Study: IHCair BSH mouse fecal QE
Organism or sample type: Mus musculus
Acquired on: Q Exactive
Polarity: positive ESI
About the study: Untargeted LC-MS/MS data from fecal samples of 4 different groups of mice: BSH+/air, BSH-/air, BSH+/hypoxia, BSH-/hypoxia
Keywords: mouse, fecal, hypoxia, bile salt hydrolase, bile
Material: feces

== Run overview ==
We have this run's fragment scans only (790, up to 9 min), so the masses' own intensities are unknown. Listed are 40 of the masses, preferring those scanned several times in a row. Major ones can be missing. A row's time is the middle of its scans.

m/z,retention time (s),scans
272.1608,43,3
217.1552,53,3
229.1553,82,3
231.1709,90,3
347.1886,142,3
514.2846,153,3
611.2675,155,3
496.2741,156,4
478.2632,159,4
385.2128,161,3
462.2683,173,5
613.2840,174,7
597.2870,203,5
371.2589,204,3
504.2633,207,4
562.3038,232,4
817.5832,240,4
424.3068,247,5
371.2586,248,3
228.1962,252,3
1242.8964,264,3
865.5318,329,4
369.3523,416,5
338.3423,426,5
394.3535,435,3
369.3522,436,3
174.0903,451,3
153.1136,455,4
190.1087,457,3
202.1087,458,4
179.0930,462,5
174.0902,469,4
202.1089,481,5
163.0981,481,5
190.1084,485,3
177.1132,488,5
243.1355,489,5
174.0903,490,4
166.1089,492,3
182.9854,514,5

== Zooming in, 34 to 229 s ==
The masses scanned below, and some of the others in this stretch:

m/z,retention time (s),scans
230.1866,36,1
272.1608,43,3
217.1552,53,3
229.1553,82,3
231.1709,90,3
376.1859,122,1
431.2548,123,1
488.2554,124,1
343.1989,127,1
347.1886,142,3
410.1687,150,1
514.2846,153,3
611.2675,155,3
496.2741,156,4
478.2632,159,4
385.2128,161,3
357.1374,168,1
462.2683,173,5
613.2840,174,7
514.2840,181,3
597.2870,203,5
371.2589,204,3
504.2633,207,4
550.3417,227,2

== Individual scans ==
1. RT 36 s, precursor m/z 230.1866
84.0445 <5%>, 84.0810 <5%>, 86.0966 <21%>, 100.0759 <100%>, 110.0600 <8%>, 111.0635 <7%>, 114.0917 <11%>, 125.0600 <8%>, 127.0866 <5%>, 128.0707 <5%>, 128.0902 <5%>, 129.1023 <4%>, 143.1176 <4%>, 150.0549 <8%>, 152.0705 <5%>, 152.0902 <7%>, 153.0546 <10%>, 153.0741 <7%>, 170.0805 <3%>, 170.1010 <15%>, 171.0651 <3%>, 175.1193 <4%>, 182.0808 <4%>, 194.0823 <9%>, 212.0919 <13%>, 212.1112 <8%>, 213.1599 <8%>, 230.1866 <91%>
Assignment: Ion C11H24N3O2+, likely [M+H]+ of C11H23N3O2; structure open.
Assigned peaks: 84.0445 C4H6NO+; 84.0810 C5H10N+; 86.0966 C5H12N+; 100.0759 C5H10NO+; 110.0600 C6H8NO+; 114.0917 C6H12NO+; 125.0600 C7H9O2+; 127.0866 C6H11N2O+; 128.0707 C6H10NO2+; 129.1023 C6H13N2O+; 213.1599 C11H21N2O2+; 230.1866 precursor

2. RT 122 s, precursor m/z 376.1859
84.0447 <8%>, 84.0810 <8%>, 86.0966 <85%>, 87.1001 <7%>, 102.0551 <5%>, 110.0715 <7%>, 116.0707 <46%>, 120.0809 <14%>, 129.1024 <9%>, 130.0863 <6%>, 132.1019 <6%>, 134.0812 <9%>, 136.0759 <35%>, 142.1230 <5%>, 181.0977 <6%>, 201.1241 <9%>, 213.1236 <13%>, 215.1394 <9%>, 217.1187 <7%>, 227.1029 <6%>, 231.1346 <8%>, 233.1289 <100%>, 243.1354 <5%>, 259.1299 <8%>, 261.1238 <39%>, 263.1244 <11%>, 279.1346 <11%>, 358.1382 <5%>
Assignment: Low-mass fragments fit 142.1230 C8H16NO+, 136.0759 C8H10NO+, 134.0812 C5H12NO3+, 132.1019 C6H14NO2+, 130.0863 C6H12NO2+, 129.1024 C6H13N2O+, 120.0809 C8H10N+, 116.0707 C5H10NO2+, 110.0715 C5H8N3+, 102.0551 C4H8NO2+, 86.0966 C5H12N+, 84.0810 C5H10N+, 84.0447 C4H6NO+. Commonly read as 136.0759 (tyrosine immonium), 86.0966 (leucine or isoleucine immonium), though other structures fit.

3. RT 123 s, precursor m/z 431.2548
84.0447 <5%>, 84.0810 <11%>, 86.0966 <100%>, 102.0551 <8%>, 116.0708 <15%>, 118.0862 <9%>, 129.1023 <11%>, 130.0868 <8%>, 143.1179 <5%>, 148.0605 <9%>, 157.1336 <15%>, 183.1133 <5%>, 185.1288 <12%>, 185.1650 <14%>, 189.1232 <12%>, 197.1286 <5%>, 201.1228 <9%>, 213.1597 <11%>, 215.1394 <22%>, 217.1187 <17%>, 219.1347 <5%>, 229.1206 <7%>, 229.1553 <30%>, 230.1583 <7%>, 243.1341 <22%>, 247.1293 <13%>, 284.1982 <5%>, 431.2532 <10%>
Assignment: Tentative formulas, best first: C24H35N2O5+, score 0.78. Assuming C24H35N2O5+: fragments: 247.1293 C10H19N2O5+, 243.1341 C11H19N2O4+, 229.1553 C11H21N2O3+, 219.1347 C9H19N2O4+, 217.1187 C9H17N2O4+, 215.1394 C10H19N2O3+, 213.1597 C11H21N2O2+, 201.1228 C9H17N2O3+, 197.1286 C10H17N2O2+, 189.1232 C8H17N2O3+, 185.1650 C10H21N2O+, 185.1288 C9H17N2O2+, 183.1133 C9H15N2O2+, 157.1336 C8H17N2O+, 148.0605 C5H10NO4+, 143.1179 C7H15N2O+, 130.0868 C6H12NO2+, 129.1023 C6H13N2O+, 118.0862 C5H12NO2+, 116.0708 C5H10NO2+, 102.0551 C4H8NO2+, 86.0966 C5H12N+, 84.0810 C5H10N+, 84.0447 C4H6NO+.

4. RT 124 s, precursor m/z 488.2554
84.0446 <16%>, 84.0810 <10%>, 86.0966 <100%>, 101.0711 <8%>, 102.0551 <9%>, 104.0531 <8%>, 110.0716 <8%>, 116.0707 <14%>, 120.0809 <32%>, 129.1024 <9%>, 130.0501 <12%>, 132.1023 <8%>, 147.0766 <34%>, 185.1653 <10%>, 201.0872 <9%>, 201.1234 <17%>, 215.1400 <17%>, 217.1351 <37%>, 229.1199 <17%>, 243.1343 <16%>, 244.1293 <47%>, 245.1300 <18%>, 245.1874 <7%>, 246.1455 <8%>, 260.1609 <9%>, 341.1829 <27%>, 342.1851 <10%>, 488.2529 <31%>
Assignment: Low-mass fragments fit 147.0766 C5H11N2O3+, 132.1023 C6H14NO2+, 130.0501 C5H8NO3+, 129.1024 C6H13N2O+, 120.0809 C8H10N+, 116.0707 C5H10NO2+, 110.0716 C5H8N3+, 102.0551 C4H8NO2+, 101.0711 C4H9N2O+, 86.0966 C5H12N+, 84.0810 C5H10N+, 84.0446 C4H6NO+. Commonly read as 120.0809 (phenylalanine immonium), 86.0966 (leucine or isoleucine immonium), 84.0446 (glutamate or glutamine fragment), though other structures fit.

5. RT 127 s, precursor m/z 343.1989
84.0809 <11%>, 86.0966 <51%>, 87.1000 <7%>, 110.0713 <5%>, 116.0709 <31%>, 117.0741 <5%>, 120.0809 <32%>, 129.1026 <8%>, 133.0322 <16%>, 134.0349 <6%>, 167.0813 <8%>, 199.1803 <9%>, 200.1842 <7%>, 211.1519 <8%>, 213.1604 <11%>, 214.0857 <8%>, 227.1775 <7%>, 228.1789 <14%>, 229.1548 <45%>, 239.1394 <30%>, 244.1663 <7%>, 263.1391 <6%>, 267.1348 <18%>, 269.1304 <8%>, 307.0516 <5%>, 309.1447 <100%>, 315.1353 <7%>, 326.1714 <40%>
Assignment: Tentative composition C15H27N4O5+. A better scan would help confirm this.
Assigned peaks: 84.0809 C5H10N+; 86.0966 C5H12N+; 110.0713 C5H8N3+; 116.0709 C5H10NO2+; 120.0809 C8H10N+; 129.1026 C6H13N2O+; 167.0813 C8H11N2O2+; 199.1803 C11H23N2O+; 213.1604 C11H21N2O2+; 214.0857 C13H12NO2+; 229.1548 C11H21N2O3+; 239.1394 C12H19N2O3+; 244.1663 C11H22N3O3+; 263.1391 C14H19N2O3+; 267.1348 C13H19N2O4+; 326.1714 C15H24N3O5+

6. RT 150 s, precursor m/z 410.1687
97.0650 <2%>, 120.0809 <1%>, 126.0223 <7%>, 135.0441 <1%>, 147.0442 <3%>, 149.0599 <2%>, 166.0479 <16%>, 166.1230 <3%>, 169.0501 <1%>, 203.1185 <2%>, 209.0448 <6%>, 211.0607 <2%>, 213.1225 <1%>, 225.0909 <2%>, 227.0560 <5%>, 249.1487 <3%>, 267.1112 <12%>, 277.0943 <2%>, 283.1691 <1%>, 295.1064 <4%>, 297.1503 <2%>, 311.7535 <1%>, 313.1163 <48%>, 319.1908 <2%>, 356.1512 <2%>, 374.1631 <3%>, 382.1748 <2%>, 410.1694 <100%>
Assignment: Tentative composition C20H25N3NaO5+.
Assigned peaks: 97.0650 C6H9O+; 147.0442 C9H7O2+; 149.0599 C9H9O2+; 166.0479 C6H9NNaO3+; 166.1230 C10H16NO+; 203.1185 C12H15N2O+; 209.0448 C10H9O5+; 211.0607 C10H11O5+; 225.0909 C15H13O2+; 227.0560 C11H10NNaO3+•; 249.1487 C15H21O3+; 267.1112 C14H16N2NaO2+; 295.1064 C15H16N2NaO3+; 313.1163 C15H18N2NaO4+; 410.1694 precursor
Chance of each structure for C20H25N3O5 [M+Na]+: O=CN1CCCC1C(=O)NC(Cc1ccccc1)C(=O)N1CCCC1C(=O)O (in silico) (14%); other (86%)

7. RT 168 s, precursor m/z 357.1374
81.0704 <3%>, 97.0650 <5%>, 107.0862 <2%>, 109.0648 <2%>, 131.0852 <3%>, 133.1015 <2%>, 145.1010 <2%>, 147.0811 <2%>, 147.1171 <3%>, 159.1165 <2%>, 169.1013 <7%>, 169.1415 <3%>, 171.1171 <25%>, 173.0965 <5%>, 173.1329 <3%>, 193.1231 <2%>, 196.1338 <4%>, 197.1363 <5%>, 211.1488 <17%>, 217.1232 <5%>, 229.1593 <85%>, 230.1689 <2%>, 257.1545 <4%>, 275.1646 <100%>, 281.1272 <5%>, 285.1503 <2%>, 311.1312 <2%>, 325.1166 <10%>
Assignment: Tentative formulas, best first: C17H25O6S+, score 0.88. Top candidate: [M+H]+ of C17H24O6S. Assuming C17H25O6S+: peaks explained: 275.1646 C17H23O3+, 257.1545 C17H21O2+, 229.1593 C16H21O+, 217.1232 C14H17O2+, 211.1488 C16H19+, 197.1363 C12H21S+, 173.0965 C12H13O+, 171.1171 C13H15+, 169.1013 C13H13+, 97.0650 C6H9O+.

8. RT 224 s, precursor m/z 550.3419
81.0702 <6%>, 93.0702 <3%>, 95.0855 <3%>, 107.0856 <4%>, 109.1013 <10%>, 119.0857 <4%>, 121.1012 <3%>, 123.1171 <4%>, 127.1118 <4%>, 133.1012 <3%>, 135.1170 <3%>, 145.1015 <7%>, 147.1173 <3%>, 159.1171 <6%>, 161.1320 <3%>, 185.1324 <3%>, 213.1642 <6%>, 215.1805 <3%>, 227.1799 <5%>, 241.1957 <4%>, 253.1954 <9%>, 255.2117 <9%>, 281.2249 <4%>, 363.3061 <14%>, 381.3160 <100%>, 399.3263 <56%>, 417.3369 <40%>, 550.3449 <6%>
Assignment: Ion C27H52NO8S+, likely [M+NH4]+ of C27H48O8S; structure open.

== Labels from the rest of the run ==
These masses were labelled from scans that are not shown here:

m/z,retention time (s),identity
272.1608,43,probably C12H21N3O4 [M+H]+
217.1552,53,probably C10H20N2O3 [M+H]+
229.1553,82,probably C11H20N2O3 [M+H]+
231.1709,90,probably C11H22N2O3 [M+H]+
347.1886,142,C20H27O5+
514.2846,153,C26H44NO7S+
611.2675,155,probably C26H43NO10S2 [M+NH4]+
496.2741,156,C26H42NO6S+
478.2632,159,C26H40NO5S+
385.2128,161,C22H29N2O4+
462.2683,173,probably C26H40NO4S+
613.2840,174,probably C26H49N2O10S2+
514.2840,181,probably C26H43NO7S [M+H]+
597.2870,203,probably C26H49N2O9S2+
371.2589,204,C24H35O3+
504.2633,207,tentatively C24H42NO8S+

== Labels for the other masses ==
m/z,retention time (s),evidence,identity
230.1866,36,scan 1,probably C11H23N3O2 [M+H]+
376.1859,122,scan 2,unlabelled
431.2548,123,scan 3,unlabelled
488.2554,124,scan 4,unlabelled
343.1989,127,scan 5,tentatively C15H27N4O5+
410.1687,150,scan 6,tentatively C20H25N3NaO5+
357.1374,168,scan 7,unlabelled
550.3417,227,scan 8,probably C27H48O8S [M+NH4]+